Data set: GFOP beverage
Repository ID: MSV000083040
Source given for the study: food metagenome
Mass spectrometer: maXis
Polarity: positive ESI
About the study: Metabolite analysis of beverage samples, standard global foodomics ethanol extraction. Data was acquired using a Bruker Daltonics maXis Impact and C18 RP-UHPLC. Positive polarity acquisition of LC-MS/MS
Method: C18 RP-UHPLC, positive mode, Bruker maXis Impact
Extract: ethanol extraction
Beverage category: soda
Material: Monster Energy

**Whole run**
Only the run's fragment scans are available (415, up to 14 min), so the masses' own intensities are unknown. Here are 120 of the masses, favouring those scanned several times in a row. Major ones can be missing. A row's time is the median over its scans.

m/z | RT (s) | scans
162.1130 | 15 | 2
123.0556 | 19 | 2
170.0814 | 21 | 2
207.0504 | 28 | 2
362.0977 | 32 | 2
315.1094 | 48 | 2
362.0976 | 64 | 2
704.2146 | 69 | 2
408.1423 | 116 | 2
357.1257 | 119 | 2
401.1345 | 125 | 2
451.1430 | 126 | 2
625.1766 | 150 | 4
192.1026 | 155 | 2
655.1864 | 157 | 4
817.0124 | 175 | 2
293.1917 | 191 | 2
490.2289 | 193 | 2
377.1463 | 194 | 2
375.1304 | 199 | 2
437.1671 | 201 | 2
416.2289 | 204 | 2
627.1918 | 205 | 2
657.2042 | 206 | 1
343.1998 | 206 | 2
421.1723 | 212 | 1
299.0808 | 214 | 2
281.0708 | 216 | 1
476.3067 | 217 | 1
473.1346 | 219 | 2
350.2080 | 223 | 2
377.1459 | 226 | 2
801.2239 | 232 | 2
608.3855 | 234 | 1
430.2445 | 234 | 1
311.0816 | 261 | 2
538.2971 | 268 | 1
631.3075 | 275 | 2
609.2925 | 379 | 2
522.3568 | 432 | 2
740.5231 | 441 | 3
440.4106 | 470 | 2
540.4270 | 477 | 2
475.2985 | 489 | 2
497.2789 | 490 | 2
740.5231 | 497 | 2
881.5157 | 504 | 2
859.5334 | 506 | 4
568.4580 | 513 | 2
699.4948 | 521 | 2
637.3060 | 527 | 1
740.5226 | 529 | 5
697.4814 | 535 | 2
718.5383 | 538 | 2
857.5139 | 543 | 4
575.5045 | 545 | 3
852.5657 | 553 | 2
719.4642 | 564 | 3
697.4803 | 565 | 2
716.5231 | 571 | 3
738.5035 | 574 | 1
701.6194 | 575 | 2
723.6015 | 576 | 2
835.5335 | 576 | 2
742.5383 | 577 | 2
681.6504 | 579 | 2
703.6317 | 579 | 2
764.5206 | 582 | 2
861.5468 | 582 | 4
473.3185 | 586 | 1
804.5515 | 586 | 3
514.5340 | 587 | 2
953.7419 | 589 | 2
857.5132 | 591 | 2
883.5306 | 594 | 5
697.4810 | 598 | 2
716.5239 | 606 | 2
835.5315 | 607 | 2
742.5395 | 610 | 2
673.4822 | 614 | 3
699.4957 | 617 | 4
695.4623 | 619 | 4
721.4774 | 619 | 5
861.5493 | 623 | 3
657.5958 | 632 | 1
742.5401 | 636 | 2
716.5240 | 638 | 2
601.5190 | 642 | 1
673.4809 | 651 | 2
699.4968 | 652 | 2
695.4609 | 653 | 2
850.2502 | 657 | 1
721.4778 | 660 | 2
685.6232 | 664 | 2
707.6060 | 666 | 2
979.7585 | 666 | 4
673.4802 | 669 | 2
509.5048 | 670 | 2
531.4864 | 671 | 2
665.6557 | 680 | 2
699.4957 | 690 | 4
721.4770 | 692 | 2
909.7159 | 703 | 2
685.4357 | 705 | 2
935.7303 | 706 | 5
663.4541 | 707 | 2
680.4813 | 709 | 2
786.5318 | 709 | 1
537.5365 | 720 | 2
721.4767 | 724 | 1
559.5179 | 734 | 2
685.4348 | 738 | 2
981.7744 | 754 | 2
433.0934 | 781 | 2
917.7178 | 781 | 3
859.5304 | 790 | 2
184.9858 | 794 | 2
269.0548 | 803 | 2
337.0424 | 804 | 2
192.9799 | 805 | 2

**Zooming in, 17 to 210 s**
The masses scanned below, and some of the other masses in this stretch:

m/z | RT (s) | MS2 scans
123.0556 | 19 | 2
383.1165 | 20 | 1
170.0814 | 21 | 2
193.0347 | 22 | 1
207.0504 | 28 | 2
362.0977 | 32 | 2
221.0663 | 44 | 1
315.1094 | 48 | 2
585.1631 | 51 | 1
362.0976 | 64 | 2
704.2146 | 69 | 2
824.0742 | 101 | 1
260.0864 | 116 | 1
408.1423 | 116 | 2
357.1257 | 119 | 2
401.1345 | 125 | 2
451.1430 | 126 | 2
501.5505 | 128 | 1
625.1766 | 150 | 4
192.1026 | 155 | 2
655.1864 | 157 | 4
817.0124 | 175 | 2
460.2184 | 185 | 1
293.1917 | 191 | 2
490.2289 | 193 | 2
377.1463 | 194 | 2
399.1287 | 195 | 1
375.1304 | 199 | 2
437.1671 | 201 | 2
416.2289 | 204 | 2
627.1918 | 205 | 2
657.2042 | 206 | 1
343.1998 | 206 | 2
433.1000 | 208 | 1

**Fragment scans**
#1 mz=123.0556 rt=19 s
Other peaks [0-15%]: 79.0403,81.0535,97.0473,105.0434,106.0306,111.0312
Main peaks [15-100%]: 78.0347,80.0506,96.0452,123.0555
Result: [M+H]+ of C6H6N2O; best candidate, uncertain: Nicotinamide, NC(=O)c1cccnc1. This spectrum alone may not be enough to confirm it.
Possible structures for C6H6N2O [M+H]+ (probability): Nicotinamide, NC(=O)c1cccnc1, p=0.67; none of these, p=0.33
Peak assignments: m/z 123.0555 C6H7N2O+ precursor; m/z 96.0452 C5H6NO+; m/z 80.0506 C5H6N+; m/z 78.0347 C5H4N+

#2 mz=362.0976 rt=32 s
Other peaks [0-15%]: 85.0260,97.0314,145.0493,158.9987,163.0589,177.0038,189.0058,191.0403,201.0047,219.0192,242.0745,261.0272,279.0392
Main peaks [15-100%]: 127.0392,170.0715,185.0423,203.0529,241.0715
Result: Small ions: 170.0715 C10H8N3+, 127.0392 C6H7O3+.

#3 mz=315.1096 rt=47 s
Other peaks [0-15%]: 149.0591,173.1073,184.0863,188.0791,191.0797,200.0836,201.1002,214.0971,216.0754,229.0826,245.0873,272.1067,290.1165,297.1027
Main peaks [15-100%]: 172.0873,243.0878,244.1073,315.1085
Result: [M+H]+ of C15H14N4O4; best candidate, uncertain: Cc1cc2nc3c(=O)[nH]c(=O)nc-3n(CCC(=O)O)c2cc1C.
Possible structures for C15H14N4O4 [M+H]+ (probability): Cc1cc2nc3c(=O)[nH]c(=O)nc-3n(CCC(=O)O)c2cc1C, p=0.58; Cc1cc2nc3c(=O)[nH]c(=O)nc-3n(CC(O)C=O)c2cc1C, p=0.19; none of these, p=0.23
Peak assignments: m/z 315.1085 C15H15N4O4+ precursor; m/z 243.0878 C12H11N4O2+; m/z 200.0836 C13H12O2+•; m/z 173.1073 C11H13N2+; m/z 172.0873 C10H10N3+; m/z 149.0591 C7H7N3O+•

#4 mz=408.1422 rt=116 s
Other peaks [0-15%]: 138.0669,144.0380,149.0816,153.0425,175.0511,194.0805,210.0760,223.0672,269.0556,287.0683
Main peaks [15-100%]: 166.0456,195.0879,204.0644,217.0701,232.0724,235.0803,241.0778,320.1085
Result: Small ions: 149.0816 C6H13O4+, 138.0669 C6H8N3O+.

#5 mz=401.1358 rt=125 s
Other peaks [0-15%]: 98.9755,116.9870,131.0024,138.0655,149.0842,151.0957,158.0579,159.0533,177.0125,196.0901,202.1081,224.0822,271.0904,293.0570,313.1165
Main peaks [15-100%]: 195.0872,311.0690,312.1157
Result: Tentative formulas, best first: C15H26N2NaO7S+, score 0.17.

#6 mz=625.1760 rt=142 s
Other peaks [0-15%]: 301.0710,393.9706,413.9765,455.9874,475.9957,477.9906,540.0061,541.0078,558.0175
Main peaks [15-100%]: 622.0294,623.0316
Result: Ion formula C28H33O16+; adduct and structure open. Much of the strong signal is not assigned to this ion.

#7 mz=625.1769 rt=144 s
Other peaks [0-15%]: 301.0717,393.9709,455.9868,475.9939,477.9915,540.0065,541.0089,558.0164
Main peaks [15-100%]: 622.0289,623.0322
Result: Ion formula C28H33O16+; adduct and structure open. Much of the strong signal is not assigned to this ion.

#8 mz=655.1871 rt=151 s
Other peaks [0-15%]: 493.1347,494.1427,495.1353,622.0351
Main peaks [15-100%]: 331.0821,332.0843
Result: Ion formula C29H35O17+; adduct and structure open.
Peak assignments: m/z 493.1347 C23H25O12+; m/z 331.0821 C17H15O7+

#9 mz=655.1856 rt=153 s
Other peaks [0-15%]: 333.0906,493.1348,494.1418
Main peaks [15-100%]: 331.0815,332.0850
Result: Ion formula C29H35O17+; adduct and structure open.
Peak assignments: m/z 493.1348 C23H25O12+; m/z 331.0815 C17H15O7+

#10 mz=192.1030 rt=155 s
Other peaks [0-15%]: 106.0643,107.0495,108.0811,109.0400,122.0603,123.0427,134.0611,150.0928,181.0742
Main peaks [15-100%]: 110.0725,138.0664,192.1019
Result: Tentative composition C11H14NO2+. A better scan would help confirm this.

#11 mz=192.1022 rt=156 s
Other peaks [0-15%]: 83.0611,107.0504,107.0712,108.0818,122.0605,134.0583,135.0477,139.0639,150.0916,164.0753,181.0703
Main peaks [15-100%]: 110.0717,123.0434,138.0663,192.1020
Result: Ion formula C11H14NO2+; adduct and structure open. A better scan would help confirm this.

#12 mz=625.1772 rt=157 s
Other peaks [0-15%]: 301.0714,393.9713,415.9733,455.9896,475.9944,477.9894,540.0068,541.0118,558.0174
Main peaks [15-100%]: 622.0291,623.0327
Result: Ion formula C28H33O16+; adduct and structure open. Much of the strong signal is not assigned to this ion.

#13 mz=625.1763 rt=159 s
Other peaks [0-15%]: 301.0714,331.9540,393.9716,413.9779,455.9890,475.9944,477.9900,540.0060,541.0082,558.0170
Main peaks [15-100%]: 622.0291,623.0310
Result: Ion formula C28H33O16+; adduct and structure open. Much of the strong signal is not assigned to this ion.

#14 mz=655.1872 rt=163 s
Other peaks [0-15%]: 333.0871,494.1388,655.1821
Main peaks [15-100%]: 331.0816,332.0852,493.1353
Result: Ion formula C29H35O17+; adduct and structure open.
Peak assignments: m/z 655.1821 C29H35O17+ precursor; m/z 493.1353 C23H25O12+; m/z 331.0816 C17H15O7+

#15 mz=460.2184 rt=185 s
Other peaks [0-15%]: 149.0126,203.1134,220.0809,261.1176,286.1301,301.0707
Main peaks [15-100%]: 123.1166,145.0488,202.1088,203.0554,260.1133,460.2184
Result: Tentative composition C21H34NO10+.
Possible structures for C21H33NO10 [M+H]+ (probability): CC1(C)CC(OC(=O)CCC(=O)O)CC(C)(C)N1CCOC(=O)CCC(=O)OCC(=O)O (in silico), p=0.11; none of these, p=0.89
Peak assignments: m/z 460.2184 C21H34NO10+ precursor; m/z 286.1301 C13H20NO6+; m/z 260.1133 C11H18NO6+; m/z 203.0554 C8H11O6+; m/z 202.1088 C9H16NO4+; m/z 123.1166 C9H15+

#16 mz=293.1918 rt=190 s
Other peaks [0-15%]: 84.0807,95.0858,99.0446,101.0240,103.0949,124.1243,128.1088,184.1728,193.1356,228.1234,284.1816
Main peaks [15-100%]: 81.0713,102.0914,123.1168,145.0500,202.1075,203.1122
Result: Small ions: 123.1168 C9H15+, 84.0807 C5H10N+.

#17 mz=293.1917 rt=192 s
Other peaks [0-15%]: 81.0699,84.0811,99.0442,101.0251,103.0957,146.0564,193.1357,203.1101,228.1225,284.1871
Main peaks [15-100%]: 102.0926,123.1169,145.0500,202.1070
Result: Small ions: 123.1169 C9H15+, 84.0811 C5H10N+, 81.0699 C6H9+.

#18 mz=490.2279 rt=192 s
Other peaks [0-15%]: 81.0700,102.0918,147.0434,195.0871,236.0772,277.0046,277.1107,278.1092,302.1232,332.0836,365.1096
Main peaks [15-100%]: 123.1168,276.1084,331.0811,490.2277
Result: Small ions: 123.1168 C9H15+, 81.0700 C6H9+.

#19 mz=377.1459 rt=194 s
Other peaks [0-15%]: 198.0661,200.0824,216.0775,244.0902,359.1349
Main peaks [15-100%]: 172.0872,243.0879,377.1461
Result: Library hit: Riboflavin; C17H20N4O6; [M+H]+; Cc1cc2nc3c(=O)[nH]c(=O)nc-3n(CC(O)C(O)C(O)CO)c2cc1C.
Peak assignments: m/z 377.1461 C17H21N4O6+ precursor; m/z 359.1349 C17H19N4O5+; m/z 200.0824 C11H10N3O+; m/z 198.0661 C11H8N3O+; m/z 172.0872 C10H10N3+

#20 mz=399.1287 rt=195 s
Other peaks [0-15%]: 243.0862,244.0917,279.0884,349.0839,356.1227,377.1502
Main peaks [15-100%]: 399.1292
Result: Appears at about the same time as scan 19, and together they fit one molecule, C17H20N4O6, as [M+H]+ there and [M+Na]+ here. Likely Riboflavin, Cc1cc2nc3c(=O)[nH]c(=O)nc-3n(CC(O)C(O)C(O)CO)c2cc1C (C17H20N4O6, [M+Na]+). Likely class: Pteridines and derivatives.
Possible structures for C17H20N4O6 [M+Na]+ (probability): Riboflavin, Cc1cc2nc3c(=O)[nH]c(=O)nc-3n(CC(O)C(O)C(O)CO)c2cc1C, p=0.75; Cc1cc(CC(O)C(O)C(O)CO)c2nc3[nH]c(=O)[nH]c(=O)c3nc2c1C, p=0.10; Cc1ccc2c(nc3c(=O)[nH]c(=O)nc-3n2CC(O)C(O)C(O)CO)c1C, p=0.04; none of these, p=0.11
Peak assignments: m/z 399.1292 C17H20N4NaO6+ precursor; m/z 356.1227 C16H19N3NaO5+; m/z 279.0884 C15H11N4O2+; m/z 244.0917 C7H15N3NaO5+

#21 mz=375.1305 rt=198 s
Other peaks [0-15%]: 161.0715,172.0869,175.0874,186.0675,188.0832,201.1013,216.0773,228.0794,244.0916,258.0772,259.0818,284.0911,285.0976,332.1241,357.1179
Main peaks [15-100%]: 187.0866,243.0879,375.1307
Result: C17H19N4O6+; most likely C17H18N4O6 as [M+H]+. No structure assigned. Likely class: Pteridines and derivatives.
Possible structures for C17H18N4O6 [M+H]+ (probability): 1-(a-ribofuranosyl)-lumichrome, Cc1cc2nc3c(=O)[nH]c(=O)n(C4OC(CO)C(O)C4O)c3nc2cc1C, p=0.22; Vitamin B2 aldehyde, Cc1cc2nc3c(=O)[nH]c(=O)nc-3n(CC(O)C(O)C(O)C=O)c2cc1C, p=0.13; none of these, p=0.65
Peak assignments: m/z 375.1307 C17H19N4O6+ precursor; m/z 332.1241 C16H18N3O5+; m/z 284.0911 C14H12N4O3+•; m/z 258.0772 C14H12NO4+; m/z 243.0879 C12H11N4O2+; m/z 216.0773 C11H10N3O2+; m/z 188.0832 C10H10N3O+; m/z 187.0866 C11H11N2O+; m/z 186.0675 C10H8N3O+; m/z 175.0874 C10H11N2O+; m/z 172.0869 C10H10N3+; m/z 161.0715 C9H9N2O+

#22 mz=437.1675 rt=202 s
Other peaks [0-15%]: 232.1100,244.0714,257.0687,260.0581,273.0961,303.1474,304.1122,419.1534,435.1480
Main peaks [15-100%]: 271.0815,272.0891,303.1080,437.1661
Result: Tentative formulas, best first: C19H25N4O8+, score 0.65. Top candidate: [M+H]+ of C19H24N4O8. If C19H25N4O8+: fragments: 303.1080 C13H19O8+, 272.0891 C10H14N3O6+, 271.0815 C12H15O7+.

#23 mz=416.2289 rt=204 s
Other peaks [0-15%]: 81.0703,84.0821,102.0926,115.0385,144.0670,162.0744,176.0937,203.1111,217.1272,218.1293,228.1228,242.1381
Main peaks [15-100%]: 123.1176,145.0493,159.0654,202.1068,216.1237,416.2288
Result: Small ions: 123.1176 C9H15+, 81.0703 C6H9+.

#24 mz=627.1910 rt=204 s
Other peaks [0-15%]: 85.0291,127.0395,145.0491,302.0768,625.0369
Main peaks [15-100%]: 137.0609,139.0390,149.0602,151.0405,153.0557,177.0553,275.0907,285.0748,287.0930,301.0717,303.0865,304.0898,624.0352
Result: Small ions: 139.0390 C7H7O3+, 127.0395 C6H7O3+, 85.0291 C4H5O2+.

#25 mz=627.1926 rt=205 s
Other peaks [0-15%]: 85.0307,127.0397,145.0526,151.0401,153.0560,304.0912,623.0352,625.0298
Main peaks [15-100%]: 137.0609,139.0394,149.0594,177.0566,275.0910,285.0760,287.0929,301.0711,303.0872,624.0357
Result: Neutral losses: C12H20O10 to 303.0872. Small ions: 139.0394 C7H7O3+, 127.0397 C6H7O3+.

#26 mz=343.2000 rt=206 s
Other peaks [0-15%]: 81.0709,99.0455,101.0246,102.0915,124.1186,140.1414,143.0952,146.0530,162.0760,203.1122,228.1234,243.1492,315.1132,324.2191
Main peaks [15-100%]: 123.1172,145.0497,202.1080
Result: Small ions: 123.1172 C9H15+, 102.0915 C5H12NO+.

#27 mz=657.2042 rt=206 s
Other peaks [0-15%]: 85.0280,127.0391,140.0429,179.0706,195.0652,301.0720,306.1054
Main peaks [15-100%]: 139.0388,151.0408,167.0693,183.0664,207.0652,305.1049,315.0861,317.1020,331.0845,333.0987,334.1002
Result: C29H37O17+; most likely C29H36O17 as [M+H]+. No structure assigned.
Possible structures for C29H36O17 [M+H]+ (probability): COc1cc(C2=C(OC3OC(CO)C(O)C(O)C3O)Cc3c(cc(O)cc3OC3OC(CO)C(O)C(O)C3O)O2)cc(OC)c1O, p=0.14; COc1cc(C2Oc3cc(O)cc(O)c3C=C2OC2OC(CO)C(O)C(O)C2OC2OC(CO)C(O)C(O)C2O)cc(OC)c1O, p=0.04; COc1cc(C2Oc3cc(O)cc(O)c3C=C2OC2OC(COC3OC(CO)C(O)C(O)C3O)C(O)C(O)C2O)cc(OC)c1O, p=0.04; none of these, p=0.78
Peak assignments: m/z 333.0987 C17H17O7+; m/z 317.1020 C17H17O6+; m/z 315.0861 C17H15O6+; m/z 301.0720 C16H13O6+; m/z 207.0652 C11H11O4+; m/z 195.0652 C10H11O4+; m/z 183.0664 C9H11O4+; m/z 179.0706 C10H11O3+; m/z 139.0388 C7H7O3+; m/z 127.0391 C6H7O3+; m/z 85.0280 C4H5O2+

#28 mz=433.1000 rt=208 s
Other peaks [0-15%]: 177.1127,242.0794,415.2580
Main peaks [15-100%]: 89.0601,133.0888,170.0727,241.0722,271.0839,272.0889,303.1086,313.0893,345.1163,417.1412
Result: Small ions: 89.0601 C4H9O2+. Tentative formulas, best first: C18H17N4O9+, score 0.43.

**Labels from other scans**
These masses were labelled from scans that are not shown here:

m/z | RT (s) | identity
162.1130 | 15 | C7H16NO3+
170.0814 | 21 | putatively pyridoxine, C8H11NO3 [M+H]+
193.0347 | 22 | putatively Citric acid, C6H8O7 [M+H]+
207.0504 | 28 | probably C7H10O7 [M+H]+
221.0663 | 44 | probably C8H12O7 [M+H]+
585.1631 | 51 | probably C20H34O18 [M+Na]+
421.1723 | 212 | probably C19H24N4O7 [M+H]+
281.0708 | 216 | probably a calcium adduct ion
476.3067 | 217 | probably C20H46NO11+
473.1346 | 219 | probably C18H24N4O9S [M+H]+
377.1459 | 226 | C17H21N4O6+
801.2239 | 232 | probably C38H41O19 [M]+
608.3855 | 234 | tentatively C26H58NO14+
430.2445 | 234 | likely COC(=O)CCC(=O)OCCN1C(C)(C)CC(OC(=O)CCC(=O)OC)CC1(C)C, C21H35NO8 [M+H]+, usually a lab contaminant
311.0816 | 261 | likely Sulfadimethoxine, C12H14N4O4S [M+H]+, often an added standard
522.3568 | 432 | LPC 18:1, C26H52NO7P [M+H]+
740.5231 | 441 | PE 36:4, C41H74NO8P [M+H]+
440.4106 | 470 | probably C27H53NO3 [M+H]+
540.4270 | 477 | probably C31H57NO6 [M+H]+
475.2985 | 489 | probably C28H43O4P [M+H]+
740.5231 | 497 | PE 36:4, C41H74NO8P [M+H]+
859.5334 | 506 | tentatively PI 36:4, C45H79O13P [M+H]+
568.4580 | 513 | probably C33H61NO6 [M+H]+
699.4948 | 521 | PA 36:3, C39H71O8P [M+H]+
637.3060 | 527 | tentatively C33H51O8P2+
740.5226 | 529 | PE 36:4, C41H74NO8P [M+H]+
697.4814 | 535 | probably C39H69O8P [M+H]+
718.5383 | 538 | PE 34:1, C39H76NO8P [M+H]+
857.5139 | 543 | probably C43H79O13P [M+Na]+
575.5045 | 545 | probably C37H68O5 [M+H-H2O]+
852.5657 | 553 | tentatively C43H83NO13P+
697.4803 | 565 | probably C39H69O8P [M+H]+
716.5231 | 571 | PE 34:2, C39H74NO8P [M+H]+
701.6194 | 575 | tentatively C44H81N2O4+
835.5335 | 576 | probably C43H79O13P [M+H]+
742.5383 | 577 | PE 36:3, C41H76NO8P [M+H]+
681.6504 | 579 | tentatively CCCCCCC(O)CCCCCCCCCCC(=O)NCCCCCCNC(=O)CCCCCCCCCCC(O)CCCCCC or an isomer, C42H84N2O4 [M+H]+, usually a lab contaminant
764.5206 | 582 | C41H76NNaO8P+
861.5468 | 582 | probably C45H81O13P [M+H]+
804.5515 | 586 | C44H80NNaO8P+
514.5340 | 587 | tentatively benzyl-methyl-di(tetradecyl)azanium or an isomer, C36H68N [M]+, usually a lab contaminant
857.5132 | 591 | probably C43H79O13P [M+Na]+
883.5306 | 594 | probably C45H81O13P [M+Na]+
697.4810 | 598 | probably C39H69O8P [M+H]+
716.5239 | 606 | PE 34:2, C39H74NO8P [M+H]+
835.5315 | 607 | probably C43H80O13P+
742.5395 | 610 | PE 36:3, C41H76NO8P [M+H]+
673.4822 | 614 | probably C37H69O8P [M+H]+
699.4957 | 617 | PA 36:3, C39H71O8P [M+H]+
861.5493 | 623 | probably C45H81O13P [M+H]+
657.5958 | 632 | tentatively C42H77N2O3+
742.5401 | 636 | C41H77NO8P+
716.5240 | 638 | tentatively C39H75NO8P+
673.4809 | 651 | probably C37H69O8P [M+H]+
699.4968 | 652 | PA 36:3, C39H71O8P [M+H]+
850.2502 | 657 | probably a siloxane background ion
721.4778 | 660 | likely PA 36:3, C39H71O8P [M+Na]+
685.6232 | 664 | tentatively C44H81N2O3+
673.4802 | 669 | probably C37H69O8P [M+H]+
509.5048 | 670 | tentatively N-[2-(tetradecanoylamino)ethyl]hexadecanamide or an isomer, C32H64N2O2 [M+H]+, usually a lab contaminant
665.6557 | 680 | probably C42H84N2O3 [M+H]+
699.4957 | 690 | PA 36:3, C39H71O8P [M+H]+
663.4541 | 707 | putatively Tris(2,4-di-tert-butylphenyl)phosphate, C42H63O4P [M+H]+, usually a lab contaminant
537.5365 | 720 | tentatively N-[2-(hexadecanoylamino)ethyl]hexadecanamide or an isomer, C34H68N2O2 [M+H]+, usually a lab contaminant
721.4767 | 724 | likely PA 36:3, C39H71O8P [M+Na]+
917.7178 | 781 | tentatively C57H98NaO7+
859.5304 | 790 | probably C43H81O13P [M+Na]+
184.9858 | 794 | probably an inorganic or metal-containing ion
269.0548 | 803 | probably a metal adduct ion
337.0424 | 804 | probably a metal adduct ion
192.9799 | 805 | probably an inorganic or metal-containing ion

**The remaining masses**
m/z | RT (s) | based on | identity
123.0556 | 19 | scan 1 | tentatively Nicotinamide, C6H6N2O [M+H]+
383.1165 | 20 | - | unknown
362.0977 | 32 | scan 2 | unknown
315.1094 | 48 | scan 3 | tentatively Cc1cc2nc3c(=O)[nH]c(=O)nc-3n(CCC(=O)O)c2cc1C, C15H14N4O4 [M+H]+
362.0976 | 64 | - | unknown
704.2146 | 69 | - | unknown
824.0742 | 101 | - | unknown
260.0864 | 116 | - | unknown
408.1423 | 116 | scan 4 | unknown
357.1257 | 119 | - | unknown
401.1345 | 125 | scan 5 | unknown
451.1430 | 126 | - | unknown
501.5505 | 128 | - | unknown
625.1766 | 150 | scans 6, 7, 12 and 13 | probably C28H33O16+ (the spectrum may be mixed)
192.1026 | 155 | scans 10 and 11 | tentatively C11H14NO2+
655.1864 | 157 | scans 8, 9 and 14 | C29H35O17+
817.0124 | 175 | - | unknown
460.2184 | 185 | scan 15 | tentatively C21H34NO10+
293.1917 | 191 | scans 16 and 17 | unknown
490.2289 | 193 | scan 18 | unknown
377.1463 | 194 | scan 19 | putatively Riboflavin, C17H20N4O6 [M+H]+
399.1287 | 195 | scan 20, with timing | probably [M+Na]+ of the molecule that gives 377.1463 (putatively Riboflavin)
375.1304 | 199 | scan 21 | probably C17H18N4O6 [M+H]+
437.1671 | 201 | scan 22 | unknown
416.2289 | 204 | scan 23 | unknown
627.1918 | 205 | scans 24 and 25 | unknown
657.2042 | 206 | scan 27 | probably C29H36O17 [M+H]+
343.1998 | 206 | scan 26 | unknown
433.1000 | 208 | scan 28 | unknown
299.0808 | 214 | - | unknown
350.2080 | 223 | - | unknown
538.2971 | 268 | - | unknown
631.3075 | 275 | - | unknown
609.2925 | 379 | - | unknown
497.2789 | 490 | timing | probably [M+Na]+ of the molecule that gives 475.2985 (C28H43O4P)
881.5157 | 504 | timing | probably [M+Na]+ of the molecule that gives 859.5334 (tentatively PI 36:4)
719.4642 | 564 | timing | probably [M+Na]+ of the molecule that gives 697.4803 (C39H69O8P)
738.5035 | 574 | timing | probably [M+Na]+ of the molecule that gives 716.5231 (PE 34:2)
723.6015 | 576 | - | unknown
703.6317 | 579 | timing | probably [M+Na]+ of the molecule that gives 681.6504 (C42H84N2O4), usually a lab contaminant
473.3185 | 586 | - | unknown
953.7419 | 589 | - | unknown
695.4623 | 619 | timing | probably [M+Na]+ of the molecule that gives 673.4822 (C37H69O8P)
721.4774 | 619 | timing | probably [M+Na]+ of the molecule that gives 699.4957 (PA 36:3)
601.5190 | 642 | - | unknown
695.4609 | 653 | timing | probably [M+Na]+ of the molecule that gives 673.4809 (C37H69O8P)
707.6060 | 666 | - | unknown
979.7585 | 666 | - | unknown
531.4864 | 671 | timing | probably [M+Na]+ of the molecule that gives 509.5048 (C32H64N2O2), usually a lab contaminant
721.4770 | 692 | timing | probably [M+Na]+ of the molecule that gives 699.4957 (PA 36:3)
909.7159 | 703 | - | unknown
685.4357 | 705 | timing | probably [M+Na]+ of the molecule that gives 663.4541 (putatively Tris(2,4-di-tert-butylphenyl)phosphate), usually a lab contaminant
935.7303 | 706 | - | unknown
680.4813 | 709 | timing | probably [M+NH4]+ of the molecule that gives 663.4541 (putatively Tris(2,4-di-tert-butylphenyl)phosphate), usually a lab contaminant
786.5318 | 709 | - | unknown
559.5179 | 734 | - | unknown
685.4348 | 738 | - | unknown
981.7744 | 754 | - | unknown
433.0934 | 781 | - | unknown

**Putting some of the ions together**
- At 194 s, 2 masses probably come from one molecule, putatively Riboflavin (C17H20N4O6): 377.1463 [M+H]+ and 399.1287 [M+Na]+.
- At 489 s, 2 masses probably come from one molecule, C28H43O4P: 475.2985 [M+H]+ and 497.2789 [M+Na]+.
- At 506 s, 2 masses probably come from one molecule, tentatively PI 36:4 (C45H79O13P): 859.5334 [M+H]+ and 881.5157 [M+Na]+.
- At 565 s, 2 masses probably come from one molecule, C39H69O8P: 697.4803 [M+H]+ and 719.4642 [M+Na]+.
- At 571 s, 2 masses probably come from one molecule, PE 34:2 (C39H74NO8P): 716.5231 [M+H]+ and 738.5035 [M+Na]+.
- At 579 s, 2 masses probably come from one molecule, tentatively CCCCCCC(O)CCCCCCCCCCC(=O)NCCCCCCNC(=O)CCCCCCCCCCC(O)CCCCCC or an isomer (C42H84N2O4), usually a lab contaminant: 681.6504 [M+H]+ and 703.6317 [M+Na]+.
- At 614 s, 2 masses probably come from one molecule, C37H69O8P: 673.4822 [M+H]+ and 695.4623 [M+Na]+.
- At 617 s, 2 masses probably come from one molecule, PA 36:3 (C39H71O8P): 699.4957 [M+H]+ and 721.4774 [M+Na]+.
- At 651 s, 2 masses probably come from one molecule, C37H69O8P: 673.4809 [M+H]+ and 695.4609 [M+Na]+.
- At 670 s, 2 masses probably come from one molecule, tentatively N-[2-(tetradecanoylamino)ethyl]hexadecanamide or an isomer (C32H64N2O2), usually a lab contaminant: 509.5048 [M+H]+ and 531.4864 [M+Na]+.
- At 690 s, 2 masses probably come from one molecule, PA 36:3 (C39H71O8P): 699.4957 [M+H]+ and 721.4770 [M+Na]+.
- At 707 s, 3 masses probably come from one molecule, putatively Tris(2,4-di-tert-butylphenyl)phosphate (C42H63O4P), usually a lab contaminant: 663.4541 [M+H]+, 685.4357 [M+Na]+ and 680.4813 [M+NH4]+.